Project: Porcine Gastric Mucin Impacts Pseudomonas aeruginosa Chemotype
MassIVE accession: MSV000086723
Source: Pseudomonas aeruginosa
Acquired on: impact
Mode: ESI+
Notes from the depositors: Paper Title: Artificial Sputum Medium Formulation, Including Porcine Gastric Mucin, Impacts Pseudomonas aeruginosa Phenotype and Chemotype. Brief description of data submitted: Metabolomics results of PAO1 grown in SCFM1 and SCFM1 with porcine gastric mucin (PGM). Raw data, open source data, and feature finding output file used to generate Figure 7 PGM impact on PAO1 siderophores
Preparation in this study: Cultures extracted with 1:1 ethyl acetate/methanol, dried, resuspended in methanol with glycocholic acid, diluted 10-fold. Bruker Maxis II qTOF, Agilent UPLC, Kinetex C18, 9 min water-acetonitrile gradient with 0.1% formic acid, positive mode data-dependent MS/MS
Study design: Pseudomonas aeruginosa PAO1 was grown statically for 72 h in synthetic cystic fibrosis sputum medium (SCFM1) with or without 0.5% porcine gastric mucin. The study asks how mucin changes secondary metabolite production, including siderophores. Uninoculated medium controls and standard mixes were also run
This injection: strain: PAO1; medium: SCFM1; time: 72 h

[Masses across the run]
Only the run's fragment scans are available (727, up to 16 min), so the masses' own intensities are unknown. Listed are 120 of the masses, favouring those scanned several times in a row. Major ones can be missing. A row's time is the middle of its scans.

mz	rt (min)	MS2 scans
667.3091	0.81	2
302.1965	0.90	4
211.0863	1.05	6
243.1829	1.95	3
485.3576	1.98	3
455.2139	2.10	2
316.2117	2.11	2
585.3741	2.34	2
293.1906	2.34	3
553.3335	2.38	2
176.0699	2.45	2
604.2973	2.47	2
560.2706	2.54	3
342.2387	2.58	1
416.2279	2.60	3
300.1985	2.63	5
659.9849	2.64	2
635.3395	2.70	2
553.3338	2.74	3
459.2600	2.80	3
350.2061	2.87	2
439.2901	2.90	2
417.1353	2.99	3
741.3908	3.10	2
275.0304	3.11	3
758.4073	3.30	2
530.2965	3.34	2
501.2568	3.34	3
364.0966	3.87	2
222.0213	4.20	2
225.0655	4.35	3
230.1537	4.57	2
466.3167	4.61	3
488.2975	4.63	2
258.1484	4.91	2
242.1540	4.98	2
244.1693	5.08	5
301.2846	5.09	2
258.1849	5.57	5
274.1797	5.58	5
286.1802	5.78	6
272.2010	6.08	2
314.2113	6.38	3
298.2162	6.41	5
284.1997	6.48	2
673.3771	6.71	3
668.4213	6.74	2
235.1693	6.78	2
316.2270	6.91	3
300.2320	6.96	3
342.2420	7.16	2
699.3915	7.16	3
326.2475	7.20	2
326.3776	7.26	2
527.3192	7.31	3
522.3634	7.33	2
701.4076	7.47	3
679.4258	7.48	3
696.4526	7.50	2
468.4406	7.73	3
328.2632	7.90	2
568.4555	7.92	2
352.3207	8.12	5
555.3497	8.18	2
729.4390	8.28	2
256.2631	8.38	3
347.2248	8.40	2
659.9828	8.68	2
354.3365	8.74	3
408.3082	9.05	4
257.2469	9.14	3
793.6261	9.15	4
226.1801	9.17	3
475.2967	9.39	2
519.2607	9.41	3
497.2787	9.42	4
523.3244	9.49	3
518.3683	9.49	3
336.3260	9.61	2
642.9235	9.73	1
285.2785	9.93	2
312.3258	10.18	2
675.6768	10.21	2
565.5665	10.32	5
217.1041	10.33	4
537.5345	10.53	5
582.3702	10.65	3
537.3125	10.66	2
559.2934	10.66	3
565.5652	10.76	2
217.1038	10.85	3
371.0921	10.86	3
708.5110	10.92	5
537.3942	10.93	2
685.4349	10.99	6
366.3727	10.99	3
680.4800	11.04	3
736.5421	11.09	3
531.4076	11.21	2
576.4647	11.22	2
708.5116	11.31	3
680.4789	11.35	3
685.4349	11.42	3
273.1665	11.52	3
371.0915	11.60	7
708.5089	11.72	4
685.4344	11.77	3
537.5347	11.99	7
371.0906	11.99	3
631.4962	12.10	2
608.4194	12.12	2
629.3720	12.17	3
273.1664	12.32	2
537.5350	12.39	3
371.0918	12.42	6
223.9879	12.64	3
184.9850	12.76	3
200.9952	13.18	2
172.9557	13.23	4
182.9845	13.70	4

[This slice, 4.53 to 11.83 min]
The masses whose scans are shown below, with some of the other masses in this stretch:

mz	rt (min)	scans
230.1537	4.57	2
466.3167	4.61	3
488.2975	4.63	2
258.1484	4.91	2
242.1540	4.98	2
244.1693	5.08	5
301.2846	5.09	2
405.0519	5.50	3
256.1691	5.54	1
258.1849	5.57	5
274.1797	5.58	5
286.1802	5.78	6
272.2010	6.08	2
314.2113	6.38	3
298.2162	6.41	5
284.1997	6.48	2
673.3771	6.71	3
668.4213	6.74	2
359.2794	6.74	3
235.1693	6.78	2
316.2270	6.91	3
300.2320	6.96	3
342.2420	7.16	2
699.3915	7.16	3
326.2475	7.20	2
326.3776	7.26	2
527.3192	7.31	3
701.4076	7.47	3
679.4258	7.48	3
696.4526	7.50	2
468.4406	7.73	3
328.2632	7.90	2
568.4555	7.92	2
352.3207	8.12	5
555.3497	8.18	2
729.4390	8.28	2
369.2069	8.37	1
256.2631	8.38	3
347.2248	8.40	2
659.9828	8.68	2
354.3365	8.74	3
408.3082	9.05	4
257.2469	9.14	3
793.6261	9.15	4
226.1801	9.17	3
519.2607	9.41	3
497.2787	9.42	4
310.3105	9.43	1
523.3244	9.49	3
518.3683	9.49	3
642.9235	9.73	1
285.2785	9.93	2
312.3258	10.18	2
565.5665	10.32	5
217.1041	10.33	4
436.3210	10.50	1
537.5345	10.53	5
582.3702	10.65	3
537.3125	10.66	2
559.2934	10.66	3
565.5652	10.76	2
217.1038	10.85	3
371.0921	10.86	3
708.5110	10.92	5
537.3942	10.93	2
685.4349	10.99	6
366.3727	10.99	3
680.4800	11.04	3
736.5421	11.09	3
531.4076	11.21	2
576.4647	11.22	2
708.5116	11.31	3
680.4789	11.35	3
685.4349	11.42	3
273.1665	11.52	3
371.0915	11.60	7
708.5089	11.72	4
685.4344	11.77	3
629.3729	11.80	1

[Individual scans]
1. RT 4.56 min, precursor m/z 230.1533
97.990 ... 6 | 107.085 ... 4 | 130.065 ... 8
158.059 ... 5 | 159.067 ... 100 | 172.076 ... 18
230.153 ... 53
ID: Ion C15H20NO+, likely [M+H]+ of C15H19NO; structure open. Confidence 0.97. Likely class: Quinolines and derivatives.
Candidates for C15H19NO [M+H]+, with the chance of each:
0.19 2-hexyl-1H-quinolin-4-one, CCCCCCc1cc(=O)c2ccccc2[nH]1 (in silico)
0.07 2-(2,3-dimethylbutyl)quinoline-4-one, CC(C)C(C)Cc1cc(=O)c2ccccc2[nH]1
0.74 something else
Peak assignments:
230.153 C15H20NO+ precursor
159.067 C10H9NO+•
158.059 C10H8NO+ (loss of C5H12)
130.065 C9H8N+ (loss of C6H12O)
107.085 C8H11+ (loss of C7H9NO)

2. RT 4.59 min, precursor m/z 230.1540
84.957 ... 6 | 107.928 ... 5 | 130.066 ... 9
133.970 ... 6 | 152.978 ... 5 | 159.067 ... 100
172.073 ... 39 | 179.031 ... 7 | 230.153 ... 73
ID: Best ion formula, uncertain: C15H20NO+. The call may need more than this one scan. Confidence 0.80.
Candidates for C15H19NO [M+H]+, with the chance of each:
0.14 2-hexyl-1H-quinolin-4-one, CCCCCCc1cc(=O)c2ccccc2[nH]1 (in silico)
0.05 2-(2,3-dimethylbutyl)quinoline-4-one, CC(C)C(C)Cc1cc(=O)c2ccccc2[nH]1
0.81 something else
Peak assignments:
230.153 C15H20NO+ precursor
159.067 C10H9NO+•
130.066 C9H8N+ (loss of C6H12O)

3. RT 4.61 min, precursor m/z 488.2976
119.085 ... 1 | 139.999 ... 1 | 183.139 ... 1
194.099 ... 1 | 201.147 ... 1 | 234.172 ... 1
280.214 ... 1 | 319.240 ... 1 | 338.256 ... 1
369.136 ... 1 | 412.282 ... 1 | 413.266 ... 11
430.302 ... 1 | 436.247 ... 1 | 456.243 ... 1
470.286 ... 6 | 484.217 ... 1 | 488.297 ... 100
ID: [M+Na]+ of C26H43NO6: glycocholic acid, CC(CCC(=O)NCC(=O)O)C1CCC2C3C(O)CC4CC(O)CCC4(C)C3CC(O)C12C, or an isomer much like it. Confidence 0.97. Likely class: Steroids and steroid derivatives.
Candidates for C26H43NO6 [M+Na]+, with the chance of each:
0.41 glycocholic acid, CC(CCC(=O)NCC(=O)O)C1CCC2C3C(O)CC4CC(O)CCC4(C)C3CC(O)C12C
0.10 CC(CCC(=O)NCC(=O)O)C1CCC2C3(O)CCC4CC(O)CCC4(C)C3CC(O)C12C
0.06 CC(CCC(=O)NCC(=O)O)C1CCC2C3CC(O)C4CC(O)CCC4(C)C3CC(O)C12C
0.06 glycohyocholic acid, CC(CCC(=O)NCC(=O)O)C1CCC2C3C(O)C(O)C4CC(O)CCC4(C)C3CCC12C
0.37 something else
Peak assignments:
488.297 C26H43NNaO6+ precursor
470.286 C26H41NNaO5+ (loss of H2O)
338.256 C22H35NaO+•
201.147 C11H21O3+
119.085 C9H11+

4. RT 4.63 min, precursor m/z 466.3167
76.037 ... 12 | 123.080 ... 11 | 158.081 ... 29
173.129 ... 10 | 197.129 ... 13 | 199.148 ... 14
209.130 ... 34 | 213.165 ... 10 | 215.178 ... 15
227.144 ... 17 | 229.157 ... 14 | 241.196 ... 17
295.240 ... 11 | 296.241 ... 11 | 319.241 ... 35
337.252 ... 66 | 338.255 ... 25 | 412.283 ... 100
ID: Elutes with scan 3, and together they fit one molecule, C26H43NO6, as [M+Na]+ there and [M+H]+ here. Likely glycocholic acid, CC(CCC(=O)NCC(=O)O)C1CCC2C3C(O)CC4CC(O)CCC4(C)C3CC(O)C12C (C26H43NO6, [M+H]+). Confidence 0.84. Likely class: Steroids and steroid derivatives.
Candidates for C26H43NO6 [M+H]+, with the chance of each:
0.84 glycocholic acid, CC(CCC(=O)NCC(=O)O)C1CCC2C3C(O)CC4CC(O)CCC4(C)C3CC(O)C12C
0.16 something else
Peak assignments:
412.283 C26H38NO3+ (loss of 3 H2O)
337.252 C24H33O+
319.241 C24H31+
229.157 C16H21O+
215.178 C16H23+
199.148 C15H19+
158.081 C7H12NO3+ from *C(C)CCC(=O)NCC(=O)O
123.080 C8H11O+

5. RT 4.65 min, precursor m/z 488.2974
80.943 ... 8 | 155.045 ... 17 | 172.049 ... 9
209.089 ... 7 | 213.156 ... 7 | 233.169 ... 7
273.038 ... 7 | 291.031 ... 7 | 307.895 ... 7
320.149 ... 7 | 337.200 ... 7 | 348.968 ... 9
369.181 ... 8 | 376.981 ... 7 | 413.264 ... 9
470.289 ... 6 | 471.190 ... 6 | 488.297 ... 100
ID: Ion C26H43NNaO6+, likely [M+Na]+ of C26H43NO6; structure open.

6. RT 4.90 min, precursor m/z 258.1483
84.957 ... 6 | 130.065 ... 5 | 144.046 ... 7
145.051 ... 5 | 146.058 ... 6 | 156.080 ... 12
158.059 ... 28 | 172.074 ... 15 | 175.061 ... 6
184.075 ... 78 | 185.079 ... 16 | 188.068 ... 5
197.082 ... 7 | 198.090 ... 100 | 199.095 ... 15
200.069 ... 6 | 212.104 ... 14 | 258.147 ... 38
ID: Formula C16H19NO2 ([M+H]+), rings plus double bonds: 8. No structure assigned.
Peak assignments:
258.147 C16H20NO2+ precursor
200.069 C12H10NO2+ (loss of C4H10)
198.090 C13H12NO+ (loss of C3H8O)
184.075 C12H10NO+ (loss of C4H10O)
172.074 C11H10NO+ (loss of C5H10O)
158.059 C10H8NO+ (loss of C6H12O)
156.080 C11H10N+ (loss of C5H10O2)
146.058 C9H8NO+ (loss of C7H12O)
130.065 C9H8N+ (loss of C7H12O2)

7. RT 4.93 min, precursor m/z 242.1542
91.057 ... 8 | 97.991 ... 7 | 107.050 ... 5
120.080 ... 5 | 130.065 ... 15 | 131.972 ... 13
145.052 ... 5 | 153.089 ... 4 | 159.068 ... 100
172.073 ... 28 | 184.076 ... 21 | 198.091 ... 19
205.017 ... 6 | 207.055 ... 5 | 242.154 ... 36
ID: The ion is C16H20NO+. A better scan would help confirm this.

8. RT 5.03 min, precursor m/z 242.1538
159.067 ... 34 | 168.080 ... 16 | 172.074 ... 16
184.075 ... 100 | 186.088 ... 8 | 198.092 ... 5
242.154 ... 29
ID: The ion is best explained as C16H20NO+.
Peak assignments:
242.154 C16H20NO+ precursor
198.092 C13H12NO+ (loss of C3H8)
184.075 C12H10NO+ (loss of C4H10)
172.074 C11H10NO+ (loss of C5H10)
168.080 C12H10N+ (loss of C4H10O)
159.067 C10H9NO+•

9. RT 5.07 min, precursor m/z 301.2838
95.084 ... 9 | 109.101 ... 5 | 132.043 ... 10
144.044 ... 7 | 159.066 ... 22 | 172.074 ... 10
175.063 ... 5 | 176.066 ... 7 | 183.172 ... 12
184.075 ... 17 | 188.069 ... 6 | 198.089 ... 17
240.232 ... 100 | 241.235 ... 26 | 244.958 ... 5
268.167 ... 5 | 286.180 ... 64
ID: Tentatively lauramidopropyl dimethylamine oxide, CCCCCCCCCCCC(=O)NCCC[N+](C)(C)[O-] or a related isomer (C17H36N2O2, [M+H]+). Much of the strong signal is not assigned to this ion.

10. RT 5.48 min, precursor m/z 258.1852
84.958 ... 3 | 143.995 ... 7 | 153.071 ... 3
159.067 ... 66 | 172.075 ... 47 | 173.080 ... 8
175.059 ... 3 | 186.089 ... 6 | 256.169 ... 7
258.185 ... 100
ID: Tentatively 2-n-octyl-4-hydroxyquinoline, CCCCCCCCc1cc(=O)c2ccccc2[nH]1 (C17H23NO, [M+H]+). Confidence 0.61. Likely class: Quinolines and derivatives.
Candidates for C17H23NO [M+H]+, with the chance of each:
0.61 2-n-octyl-4-hydroxyquinoline, CCCCCCCCc1cc(=O)c2ccccc2[nH]1
0.05 2-(6-methylheptyl)-1H-quinolin-4-one, CC(C)CCCCCc1cc(=O)c2ccccc2[nH]1
0.04 2-(4-methylheptyl)-1H-quinolin-4-one, CCCC(C)CCCc1cc(=O)c2ccccc2[nH]1
0.30 something else
Peak assignments:
258.185 C17H24NO+ precursor
186.089 C12H12NO+ (loss of C5H12)
172.075 C11H10NO+ (loss of C6H14)
159.067 C10H9NO+•

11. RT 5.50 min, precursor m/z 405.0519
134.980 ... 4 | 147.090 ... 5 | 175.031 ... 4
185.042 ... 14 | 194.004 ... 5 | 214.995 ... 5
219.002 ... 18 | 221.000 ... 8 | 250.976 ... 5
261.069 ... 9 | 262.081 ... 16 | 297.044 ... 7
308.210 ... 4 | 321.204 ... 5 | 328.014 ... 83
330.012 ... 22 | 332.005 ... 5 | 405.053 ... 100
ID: Ion C24H18ClS2+, likely [M]+ of C24H18ClS2; structure open. Confidence 0.85.
Candidates for C24H18ClS2 [M]+, with the chance of each:
0.18 Clc1ccc(Sc2ccc([S+](c3ccccc3)c3ccccc3)cc2)cc1 (in silico)
0.08 (4-chlorophenyl)-phenyl-(4-phenylsulfanylphenyl)sulfanium, Clc1ccc([S+](c2ccccc2)c2ccc(Sc3ccccc3)cc2)cc1
0.74 something else
Peak assignments:
405.053 C24H18ClS2+ precursor
328.014 C18H13ClS2+•
297.044 C21H10Cl+ (loss of C3H8S2)
262.081 C18H14S+•
219.002 C12H8ClS+ (loss of C12H10S)
185.042 C12H9S+
175.031 C11H8Cl+

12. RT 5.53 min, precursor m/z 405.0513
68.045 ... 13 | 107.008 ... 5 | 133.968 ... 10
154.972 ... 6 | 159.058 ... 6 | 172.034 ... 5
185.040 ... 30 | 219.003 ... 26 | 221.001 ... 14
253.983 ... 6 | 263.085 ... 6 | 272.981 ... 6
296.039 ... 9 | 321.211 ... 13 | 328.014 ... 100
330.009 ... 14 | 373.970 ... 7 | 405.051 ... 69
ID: Ion C24H18ClS2+, likely [M]+ of C24H18ClS2; structure open. Confidence 0.84.
Candidates for C24H18ClS2 [M]+, with the chance of each:
0.18 Clc1ccc(Sc2ccc([S+](c3ccccc3)c3ccccc3)cc2)cc1 (in silico)
0.08 (4-chlorophenyl)-phenyl-(4-phenylsulfanylphenyl)sulfanium, Clc1ccc([S+](c2ccccc2)c2ccc(Sc3ccccc3)cc2)cc1
0.74 something else
Peak assignments:
405.051 C24H18ClS2+ precursor
328.014 C18H13ClS2+•
263.085 C21H11+ (loss of C3H7ClS2)
219.003 C12H8ClS+ (loss of C12H10S)
185.040 C12H9S+

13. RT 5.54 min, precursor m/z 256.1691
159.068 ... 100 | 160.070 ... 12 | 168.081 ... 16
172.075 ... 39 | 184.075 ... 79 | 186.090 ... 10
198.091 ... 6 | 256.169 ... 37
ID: Formula only (level 4): ion C17H22NO+; adduct uncertain.
Peak assignments:
256.169 C17H22NO+ precursor
198.091 C13H12NO+ (loss of C4H10)
186.090 C12H12NO+ (loss of C5H10)
184.075 C12H10NO+ (loss of C5H12)
172.075 C11H10NO+ (loss of C6H12)
159.068 C10H9NO+•

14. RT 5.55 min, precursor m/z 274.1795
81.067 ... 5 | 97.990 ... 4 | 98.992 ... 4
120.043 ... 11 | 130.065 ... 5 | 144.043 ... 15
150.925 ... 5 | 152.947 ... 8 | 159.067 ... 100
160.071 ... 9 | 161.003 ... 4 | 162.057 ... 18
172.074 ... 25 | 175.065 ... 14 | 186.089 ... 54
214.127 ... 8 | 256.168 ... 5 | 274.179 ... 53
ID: Ion C17H24NO2+, likely [M+H]+ of C17H23NO2; structure open. Confidence 0.92. Likely class: Quinolines and derivatives. A better scan would help confirm this.
Peak assignments:
274.179 C17H24NO2+ precursor
256.168 C17H22NO+ (loss of H2O)
172.074 C11H10NO+ (loss of C6H14O)
159.067 C10H9NO+•
144.043 C9H6NO+ (loss of C8H18O)
130.065 C9H8N+ (loss of C8H16O2)
120.043 C7H6NO+ (loss of C10H18O)

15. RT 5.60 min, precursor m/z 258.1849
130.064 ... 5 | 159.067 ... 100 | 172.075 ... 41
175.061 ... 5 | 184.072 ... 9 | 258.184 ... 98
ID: Ion C17H24NO+, likely [M+H]+ of C17H23NO; structure open. Confidence 0.92. Likely class: Quinolines and derivatives. A better scan would help confirm this.
Candidates for C17H23NO [M+H]+, with the chance of each:
0.39 2-n-octyl-4-hydroxyquinoline, CCCCCCCCc1cc(=O)c2ccccc2[nH]1
0.04 2-(6-methylheptyl)-1H-quinolin-4-one, CC(C)CCCCCc1cc(=O)c2ccccc2[nH]1
0.03 2-(5-methylheptyl)-1H-quinolin-4-one, CCC(C)CCCCc1cc(=O)c2ccccc2[nH]1
0.03 2-(4-methylheptyl)-1H-quinolin-4-one, CCCC(C)CCCc1cc(=O)c2ccccc2[nH]1
0.03 6-butyl-2-(2-methylpropyl)-1H-quinolin-4-one, CCCCc1ccc2[nH]c(CC(C)C)cc(=O)c2c1
0.48 something else
Peak assignments:
258.184 C17H24NO+ precursor
172.075 C11H10NO+ (loss of C6H14)
159.067 C10H9NO+•
130.064 C9H8N+ (loss of C8H16O)

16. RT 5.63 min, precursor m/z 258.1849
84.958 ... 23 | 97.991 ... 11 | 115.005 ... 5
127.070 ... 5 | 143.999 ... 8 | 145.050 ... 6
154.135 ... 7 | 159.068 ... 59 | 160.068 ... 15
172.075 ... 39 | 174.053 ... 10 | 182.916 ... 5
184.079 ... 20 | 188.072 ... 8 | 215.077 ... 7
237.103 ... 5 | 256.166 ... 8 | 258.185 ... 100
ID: Ion C17H24NO+, likely [M+H]+ of C17H23NO; structure open.

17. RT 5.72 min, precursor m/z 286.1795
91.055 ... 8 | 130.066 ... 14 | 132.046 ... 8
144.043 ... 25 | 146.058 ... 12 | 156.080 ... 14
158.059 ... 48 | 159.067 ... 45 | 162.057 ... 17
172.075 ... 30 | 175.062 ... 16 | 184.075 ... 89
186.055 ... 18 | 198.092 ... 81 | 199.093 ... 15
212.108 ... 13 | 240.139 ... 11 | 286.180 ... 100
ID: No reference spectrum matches. Formula: undetermined. Low-mass fragments fit 156.080 C11H10N+, 91.055 C7H7+.

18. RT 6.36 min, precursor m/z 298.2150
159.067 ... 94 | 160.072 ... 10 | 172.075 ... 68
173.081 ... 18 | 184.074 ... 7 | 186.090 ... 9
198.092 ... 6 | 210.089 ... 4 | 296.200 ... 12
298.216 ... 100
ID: Tentatively CCCCCCCCC=CCc1cc(=O)c2ccccc2[nH]1 or a related isomer (C20H27NO, [M+H]+). Confidence 0.52. Likely class: Quinolines and derivatives.
Peak assignments:
298.216 C20H28NO+ precursor
186.090 C12H12NO+ (loss of C8H16)
172.075 C11H10NO+ (loss of C9H18)
159.067 C10H9NO+•

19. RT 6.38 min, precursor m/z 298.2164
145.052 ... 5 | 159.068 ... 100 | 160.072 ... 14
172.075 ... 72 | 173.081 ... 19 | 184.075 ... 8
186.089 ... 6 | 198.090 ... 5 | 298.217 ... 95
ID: Tentatively CCCCCCCCC=CCc1cc(=O)c2ccccc2[nH]1 or a related isomer (C20H27NO, [M+H]+). Confidence 0.53. Likely class: Quinolines and derivatives.
Peak assignments:
298.217 C20H28NO+ precursor
198.090 C13H12NO+ (loss of C7H16)
186.089 C12H12NO+ (loss of C8H16)
184.075 C12H10NO+ (loss of C8H18)
172.075 C11H10NO+ (loss of C9H18)
159.068 C10H9NO+•

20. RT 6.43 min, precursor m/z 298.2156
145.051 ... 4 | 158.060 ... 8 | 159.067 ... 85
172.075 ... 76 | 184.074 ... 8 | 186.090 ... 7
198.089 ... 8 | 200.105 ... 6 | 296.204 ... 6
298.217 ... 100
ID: Tentatively CCCCCCCCC=CCc1cc(=O)c2ccccc2[nH]1 or a related isomer (C20H27NO, [M+H]+). Confidence 0.51. Likely class: Quinolines and derivatives.
Peak assignments:
298.217 C20H28NO+ precursor
186.090 C12H12NO+ (loss of C8H16)
172.075 C11H10NO+ (loss of C9H18)
159.067 C10H9NO+•
158.060 C10H8NO+ (loss of C10H20)

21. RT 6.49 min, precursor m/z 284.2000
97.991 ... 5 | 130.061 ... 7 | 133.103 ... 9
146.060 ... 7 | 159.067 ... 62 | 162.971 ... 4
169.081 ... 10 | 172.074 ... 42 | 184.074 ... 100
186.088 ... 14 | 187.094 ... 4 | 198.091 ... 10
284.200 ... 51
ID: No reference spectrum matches. Ranked ion formulas (unconfirmed): C19H26NO+ 0.91. Top candidate: [M+H]+ of C19H25NO. If C19H26NO+: assigned product ions: 198.091 C13H12NO+, 172.074 C11H10NO+, 146.060 C9H8NO+.

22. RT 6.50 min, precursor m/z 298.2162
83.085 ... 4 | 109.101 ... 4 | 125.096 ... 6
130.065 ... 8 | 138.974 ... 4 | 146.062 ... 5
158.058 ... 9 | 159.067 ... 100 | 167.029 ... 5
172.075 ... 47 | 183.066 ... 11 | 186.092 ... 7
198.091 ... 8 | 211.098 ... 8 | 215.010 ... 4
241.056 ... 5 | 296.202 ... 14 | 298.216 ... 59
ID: Ion C20H28NO+, likely [M+H]+ of C20H27NO; structure open. Confidence 0.91. Likely class: Quinolines and derivatives.
Candidates for C20H27NO [M+H]+, with the chance of each:
0.19 2-[(Z)-undec-4-enyl]-1H-quinolin-4-one, CCCCCCC=CCCCc1cc(=O)c2ccccc2[nH]1
0.81 something else
Peak assignments:
298.216 C20H28NO+ precursor
198.091 C13H12NO+ (loss of C7H16)
172.075 C11H10NO+ (loss of C9H18)
159.067 C10H9NO+•
158.058 C10H8NO+ (loss of C10H20)
130.065 C9H8N+ (loss of C11H20O)
125.096 C8H13O+ (loss of C12H15N)
109.101 C8H13+ (loss of C12H15NO)
83.085 C6H11+

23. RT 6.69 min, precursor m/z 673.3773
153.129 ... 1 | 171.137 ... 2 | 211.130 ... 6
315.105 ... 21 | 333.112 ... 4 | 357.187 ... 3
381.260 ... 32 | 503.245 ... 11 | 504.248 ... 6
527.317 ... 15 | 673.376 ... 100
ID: Tentatively Rha-Rha-C10-C10, CCCCCCCC(CC(=O)O)OC(=O)CC(CCCCCCC)OC1OC(C)C(O)C(O)C1OC1OC(C)C(O)C(O)C1O or a related isomer (C32H58O13, [M+Na]+). Confidence 0.66. Likely class: Fatty Acyls.
Peak assignments:
673.376 C32H58NaO13+ precursor
527.317 C26H48NaO9+ (loss of C6H10O4)
333.112 C21H17O4+
211.130 C10H20NaO3+
171.137 C10H19O2+

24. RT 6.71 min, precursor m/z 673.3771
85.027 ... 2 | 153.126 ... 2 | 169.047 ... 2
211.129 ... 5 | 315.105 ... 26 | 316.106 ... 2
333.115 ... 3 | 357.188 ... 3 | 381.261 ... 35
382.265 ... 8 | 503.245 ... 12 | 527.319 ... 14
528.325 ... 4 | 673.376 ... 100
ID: Tentatively Rha-Rha-C10-C10, CCCCCCCC(CC(=O)O)OC(=O)CC(CCCCCCC)OC1OC(C)C(O)C(O)C1OC1OC(C)C(O)C(O)C1O or a related isomer (C32H58O13, [M+Na]+). Confidence 0.67. Likely class: Fatty Acyls.
Peak assignments:
673.376 C32H58NaO13+ precursor
211.129 C10H20NaO3+
169.047 C6H10NaO4+
153.126 C10H17O+
85.027 C4H5O2+

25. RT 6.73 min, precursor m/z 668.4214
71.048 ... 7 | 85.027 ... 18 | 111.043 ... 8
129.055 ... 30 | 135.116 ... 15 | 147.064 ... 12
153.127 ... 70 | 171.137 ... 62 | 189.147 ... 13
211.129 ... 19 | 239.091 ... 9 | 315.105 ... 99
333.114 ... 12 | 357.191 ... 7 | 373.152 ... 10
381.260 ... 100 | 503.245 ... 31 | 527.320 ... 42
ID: Comes out with scan 23, and the two masses fit one molecule, C32H58O13, as [M+Na]+ there and [M+NH4]+ here. That would make the ion C32H62NO13+.
Candidates for C32H58O13 [M+NH4]+, with the chance of each:
0.47 Rha-Rha-C10-C10, CCCCCCCC(CC(=O)O)OC(=O)CC(CCCCCCC)OC1OC(C)C(O)C(O)C1OC1OC(C)C(O)C(O)C1O
0.12 CCCCCCCC(CC(=O)O)OC(=O)CC(CCCCCCC)OC1OC(C)C(O)C(OC2OC(C)C(O)C(O)C2O)C1O
0.41 something else
Peak assignments:
357.191 C18H29O7+
315.105 C14H19O8+
239.091 C12H15O5+
189.147 C10H21O3+
171.137 C10H19O2+
153.127 C10H17O+
147.064 C6H11O4+
135.116 C10H15+
129.055 C6H9O3+
111.043 C6H7O2+
85.027 C4H5O2+
71.048 C4H7O+

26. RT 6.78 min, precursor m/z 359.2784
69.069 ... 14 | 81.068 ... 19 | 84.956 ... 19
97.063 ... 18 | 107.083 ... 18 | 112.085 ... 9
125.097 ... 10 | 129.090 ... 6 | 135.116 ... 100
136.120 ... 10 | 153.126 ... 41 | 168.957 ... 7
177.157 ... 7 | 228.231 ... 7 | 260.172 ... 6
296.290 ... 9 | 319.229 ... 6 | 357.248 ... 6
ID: Ion C20H39O5+, likely [M+H]+ of C20H38O5; structure open. Confidence 0.81.
Candidates for C20H38O5 [M+H]+, with the chance of each:
0.11 10-(10-hydroxydecanoyloxy)decanoic acid, O=C(O)CCCCCCCCCOC(=O)CCCCCCCCCO (in silico)
0.89 something else
Peak assignments:
153.126 C10H17O+
135.116 C10H15+
129.090 C7H13O2+
69.069 C5H9+

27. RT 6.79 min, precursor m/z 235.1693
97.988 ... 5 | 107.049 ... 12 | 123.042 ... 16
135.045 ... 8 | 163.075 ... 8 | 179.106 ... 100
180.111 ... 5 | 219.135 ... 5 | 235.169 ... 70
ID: Likely 3,5-Ditert-butyl-4-hydroxybenzaldehyde, CC(C)(C)c1cc(C=O)cc(C(C)(C)C)c1O (C15H22O2, [M+H]+). Confidence 0.88.
Candidates for C15H22O2 [M+H]+, with the chance of each:
0.88 3,5-Ditert-butyl-4-hydroxybenzaldehyde, CC(C)(C)c1cc(C=O)cc(C(C)(C)C)c1O
0.05 3,5-Di-tert-butylsalicylaldehyde, CC(C)(C)c1cc(C=O)c(O)c(C(C)(C)C)c1
0.07 something else
Peak assignments:
235.169 C15H23O2+ precursor
219.135 C14H19O2+ (loss of CH4)
179.106 C11H15O2+ from *c1cc(C=O)cc(C(C)(C)C)c1O
163.075 C10H11O2+ (loss of C5H12)
123.042 C7H7O2+ (loss of C8H16)
107.049 C7H7O+ (loss of C8H16O)

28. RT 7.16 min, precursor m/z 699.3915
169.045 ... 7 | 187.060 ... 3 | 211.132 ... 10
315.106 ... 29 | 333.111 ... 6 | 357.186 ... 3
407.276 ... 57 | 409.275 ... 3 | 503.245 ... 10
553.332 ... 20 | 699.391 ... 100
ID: Ion C34H60NaO13+, likely [M+Na]+ of C34H60O13; structure open. Confidence 0.94. Likely class: Fatty Acyls.
Candidates for C34H60O13 [M+Na]+, with the chance of each:
0.12 CCCCCCCC=CC(CC(=O)O)OC(=O)CC(CCCCCCC)OC1OC(C)C(O)C(O)C1OC1OC(C)C(O)C(O)C1O (in silico)
0.88 something else
Peak assignments:
699.391 C34H60NaO13+ precursor
553.332 C28H50NaO9+ (loss of C6H10O4)
409.275 C20H41O8+
357.186 C16H30NaO7+
333.111 C21H17O4+
211.132 C12H19O3+
187.060 C8H11O5+
169.045 C6H10NaO4+

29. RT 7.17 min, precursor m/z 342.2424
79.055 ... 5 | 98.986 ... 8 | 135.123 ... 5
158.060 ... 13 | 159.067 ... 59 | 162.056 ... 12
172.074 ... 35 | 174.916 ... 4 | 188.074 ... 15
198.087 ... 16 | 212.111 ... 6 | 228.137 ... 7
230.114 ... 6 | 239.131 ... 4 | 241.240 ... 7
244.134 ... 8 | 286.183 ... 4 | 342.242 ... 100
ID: Best ion formula, uncertain: C22H32NO2+. Confidence 0.84.
Peak assignments:
342.242 C22H32NO2+ precursor
244.134 C15H18NO2+ (loss of C7H14)
228.137 C15H18NO+ (loss of C7H14O)
172.074 C11H10NO+ (loss of C11H22O)
159.067 C10H9NO+•
158.060 C10H8NO+ (loss of C12H24O)

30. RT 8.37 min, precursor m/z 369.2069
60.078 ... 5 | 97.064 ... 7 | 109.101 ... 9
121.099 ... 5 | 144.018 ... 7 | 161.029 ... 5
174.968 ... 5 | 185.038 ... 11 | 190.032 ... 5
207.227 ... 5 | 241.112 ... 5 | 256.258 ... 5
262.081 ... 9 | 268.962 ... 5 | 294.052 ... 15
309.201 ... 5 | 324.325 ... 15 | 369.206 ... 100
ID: Best ion formula, uncertain: C18H34NaO4S+. Another ion of the same compound would help confirm this.

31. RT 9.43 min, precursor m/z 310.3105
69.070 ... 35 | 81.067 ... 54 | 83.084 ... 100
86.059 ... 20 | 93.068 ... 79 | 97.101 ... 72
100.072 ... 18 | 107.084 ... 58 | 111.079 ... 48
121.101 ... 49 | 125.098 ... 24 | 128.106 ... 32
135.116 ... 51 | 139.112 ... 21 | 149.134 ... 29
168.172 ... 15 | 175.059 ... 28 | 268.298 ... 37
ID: Likely the lipid FA 20:1 amide (C20H39NO, [M+H]+). Confidence 0.74.
Peak assignments:
268.298 C18H38N+ (loss of C2H2O)
139.112 C9H15O+ (loss of C11H25N)
135.116 C10H15+
128.106 C7H14NO+ (loss of C13H26)
121.101 C9H13+
111.079 C7H11O+ (loss of C13H29N)
107.084 C8H11+
97.101 C7H13+
93.068 C7H9+
86.059 C4H8NO+
83.084 C6H11+
69.070 C5H9+

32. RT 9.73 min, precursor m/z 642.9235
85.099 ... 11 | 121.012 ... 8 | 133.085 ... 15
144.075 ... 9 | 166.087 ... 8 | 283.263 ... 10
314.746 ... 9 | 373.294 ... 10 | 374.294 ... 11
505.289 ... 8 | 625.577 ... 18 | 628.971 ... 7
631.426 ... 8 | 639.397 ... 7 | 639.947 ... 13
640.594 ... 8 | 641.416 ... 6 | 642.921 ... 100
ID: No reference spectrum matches. Formula: undetermined. Low-mass fragments fit 166.087 C9H12NO2+, 144.075 C5H10N3O2+.

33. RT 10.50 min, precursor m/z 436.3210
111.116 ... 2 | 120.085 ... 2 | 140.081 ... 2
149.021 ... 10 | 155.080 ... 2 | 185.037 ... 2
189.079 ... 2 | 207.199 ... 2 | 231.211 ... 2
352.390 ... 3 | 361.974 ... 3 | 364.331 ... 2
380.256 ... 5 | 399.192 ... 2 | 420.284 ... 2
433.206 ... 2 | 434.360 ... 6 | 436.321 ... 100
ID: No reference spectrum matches. Formula: undetermined. Losses from the precursor: C4H8 to 380.256. Low-mass fragments fit 140.081 C6H10N3O+, 111.116 C8H15+.

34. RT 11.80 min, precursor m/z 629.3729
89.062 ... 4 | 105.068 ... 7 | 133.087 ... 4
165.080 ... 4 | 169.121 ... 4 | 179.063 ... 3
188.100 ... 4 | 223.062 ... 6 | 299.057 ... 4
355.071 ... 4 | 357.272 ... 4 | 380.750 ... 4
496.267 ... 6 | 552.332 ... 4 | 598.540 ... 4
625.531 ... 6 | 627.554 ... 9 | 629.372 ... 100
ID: Best ion formula, uncertain: C29H57O14+. The call may need more than this one scan.

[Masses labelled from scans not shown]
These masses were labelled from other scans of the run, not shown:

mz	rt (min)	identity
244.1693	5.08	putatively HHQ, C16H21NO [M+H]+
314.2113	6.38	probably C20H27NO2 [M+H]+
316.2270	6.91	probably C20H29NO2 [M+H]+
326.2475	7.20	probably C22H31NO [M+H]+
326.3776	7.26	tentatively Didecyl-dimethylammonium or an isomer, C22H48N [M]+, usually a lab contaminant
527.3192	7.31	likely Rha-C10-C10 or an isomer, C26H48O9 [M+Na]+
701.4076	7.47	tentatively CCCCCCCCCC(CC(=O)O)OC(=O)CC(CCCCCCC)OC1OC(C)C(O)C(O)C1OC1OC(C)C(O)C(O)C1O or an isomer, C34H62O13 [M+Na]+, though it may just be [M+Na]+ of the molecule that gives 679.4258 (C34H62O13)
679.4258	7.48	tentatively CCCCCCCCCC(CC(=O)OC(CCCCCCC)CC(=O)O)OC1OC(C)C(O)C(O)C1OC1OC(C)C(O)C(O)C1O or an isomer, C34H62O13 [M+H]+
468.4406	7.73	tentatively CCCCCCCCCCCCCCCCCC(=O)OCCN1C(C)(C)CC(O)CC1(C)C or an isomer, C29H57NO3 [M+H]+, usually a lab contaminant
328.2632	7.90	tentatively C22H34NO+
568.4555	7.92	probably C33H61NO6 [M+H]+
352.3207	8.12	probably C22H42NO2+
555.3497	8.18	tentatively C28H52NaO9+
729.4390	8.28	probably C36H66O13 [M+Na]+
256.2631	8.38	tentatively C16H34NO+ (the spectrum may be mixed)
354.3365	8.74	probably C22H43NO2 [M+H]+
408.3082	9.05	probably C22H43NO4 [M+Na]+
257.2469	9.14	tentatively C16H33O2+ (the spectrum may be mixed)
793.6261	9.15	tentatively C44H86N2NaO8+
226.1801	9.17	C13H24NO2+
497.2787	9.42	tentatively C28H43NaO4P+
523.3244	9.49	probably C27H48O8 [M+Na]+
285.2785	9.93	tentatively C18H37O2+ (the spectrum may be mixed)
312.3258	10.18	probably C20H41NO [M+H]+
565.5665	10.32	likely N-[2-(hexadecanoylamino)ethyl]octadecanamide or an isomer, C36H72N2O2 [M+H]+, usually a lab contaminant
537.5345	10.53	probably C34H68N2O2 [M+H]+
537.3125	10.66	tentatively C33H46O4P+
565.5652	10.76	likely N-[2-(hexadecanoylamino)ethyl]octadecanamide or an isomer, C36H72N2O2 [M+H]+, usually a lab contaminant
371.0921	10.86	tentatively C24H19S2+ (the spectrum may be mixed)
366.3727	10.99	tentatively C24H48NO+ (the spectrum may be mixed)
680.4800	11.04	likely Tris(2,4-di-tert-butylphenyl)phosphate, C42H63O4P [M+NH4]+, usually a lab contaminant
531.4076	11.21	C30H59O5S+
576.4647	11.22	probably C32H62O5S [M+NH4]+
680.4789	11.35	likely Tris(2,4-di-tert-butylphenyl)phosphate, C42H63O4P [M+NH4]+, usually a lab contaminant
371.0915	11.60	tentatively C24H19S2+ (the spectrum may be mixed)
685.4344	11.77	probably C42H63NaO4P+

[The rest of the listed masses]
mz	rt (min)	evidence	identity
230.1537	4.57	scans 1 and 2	probably C15H19NO [M+H]+
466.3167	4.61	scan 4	likely glycocholic acid, C26H43NO6 [M+H]+
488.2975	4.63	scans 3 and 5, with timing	probably [M+Na]+ of the molecule that gives 466.3167 (likely glycocholic acid)
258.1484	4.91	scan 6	probably C16H19NO2 [M+H]+
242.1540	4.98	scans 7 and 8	probably C16H20NO+
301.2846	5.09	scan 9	tentatively lauramidopropyl dimethylamine oxide or an isomer, C17H36N2O2 [M+H]+ (the spectrum may be mixed), usually a lab contaminant
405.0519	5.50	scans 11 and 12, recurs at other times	probably C24H18ClS2 [M]+ (perhaps background, or a peak's tail)
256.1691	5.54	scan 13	C17H22NO+
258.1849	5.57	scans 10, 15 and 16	tentatively 2-n-octyl-4-hydroxyquinoline, C17H23NO [M+H]+
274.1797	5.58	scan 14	probably C17H23NO2 [M+H]+
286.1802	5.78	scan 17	no label
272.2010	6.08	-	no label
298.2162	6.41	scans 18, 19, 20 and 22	tentatively CCCCCCCCC=CCc1cc(=O)c2ccccc2[nH]1 or an isomer, C20H27NO [M+H]+
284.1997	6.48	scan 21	no label
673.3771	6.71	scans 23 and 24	tentatively Rha-Rha-C10-C10 or an isomer, C32H58O13 [M+Na]+
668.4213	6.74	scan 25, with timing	probably [M+NH4]+ of the molecule that gives 673.3771 (tentatively Rha-Rha-C10-C10 or an isomer)
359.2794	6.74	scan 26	probably C20H38O5 [M+H]+
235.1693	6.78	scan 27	likely 3,5-Ditert-butyl-4-hydroxybenzaldehyde, C15H22O2 [M+H]+, usually a lab contaminant
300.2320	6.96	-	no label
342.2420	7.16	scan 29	tentatively C22H32NO2+
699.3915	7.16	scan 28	probably C34H60O13 [M+Na]+
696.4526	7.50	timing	probably [M+NH4]+ of the molecule that gives 679.4258 (C34H62O13)
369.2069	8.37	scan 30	tentatively C18H34NaO4S+
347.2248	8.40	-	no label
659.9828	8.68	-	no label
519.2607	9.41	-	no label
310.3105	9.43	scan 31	likely FA 20:1 amide, C20H39NO [M+H]+
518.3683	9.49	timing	probably [M+NH4]+ of the molecule that gives 523.3244 (C27H48O8)
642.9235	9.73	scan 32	no label
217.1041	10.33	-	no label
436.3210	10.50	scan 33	no label
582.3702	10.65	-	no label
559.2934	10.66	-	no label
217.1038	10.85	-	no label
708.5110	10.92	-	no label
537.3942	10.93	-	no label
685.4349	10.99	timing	probably [M+Na]+ of the molecule that gives 680.4800 (likely Tris(2,4-di-tert-butylphenyl)phosphate), usually a lab contaminant
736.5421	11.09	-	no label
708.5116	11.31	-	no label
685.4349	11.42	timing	probably [M+Na]+ of the molecule that gives 680.4789 (likely Tris(2,4-di-tert-butylphenyl)phosphate), usually a lab contaminant
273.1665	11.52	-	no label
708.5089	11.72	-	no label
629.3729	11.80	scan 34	tentatively C29H57O14+

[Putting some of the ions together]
- At 4.61 min, 2 masses probably come from one molecule, likely glycocholic acid (C26H43NO6): 466.3167 [M+H]+ and 488.2975 [M+Na]+.
- At 6.71 min, 2 masses probably come from one molecule, tentatively Rha-Rha-C10-C10 or an isomer (C32H58O13): 673.3771 [M+Na]+ and 668.4213 [M+NH4]+.
- At 7.48 min, 2 masses probably come from one molecule, tentatively CCCCCCCCCC(CC(=O)OC(CCCCCCC)CC(=O)O)OC1OC(C)C(O)C(O)C1OC1OC(C)C(O)C(O)C1O or an isomer (C34H62O13): 679.4258 [M+H]+ and 696.4526 [M+NH4]+.
- At 9.49 min, 2 masses probably come from one molecule, C27H48O8: 523.3244 [M+Na]+ and 518.3683 [M+NH4]+.
- At 11.04 min, 2 masses probably come from one molecule, likely Tris(2,4-di-tert-butylphenyl)phosphate (C42H63O4P), usually a lab contaminant: 680.4800 [M+NH4]+ and 685.4349 [M+Na]+.
- At 11.35 min, 2 masses probably come from one molecule, likely Tris(2,4-di-tert-butylphenyl)phosphate (C42H63O4P), usually a lab contaminant: 680.4789 [M+NH4]+ and 685.4349 [M+Na]+.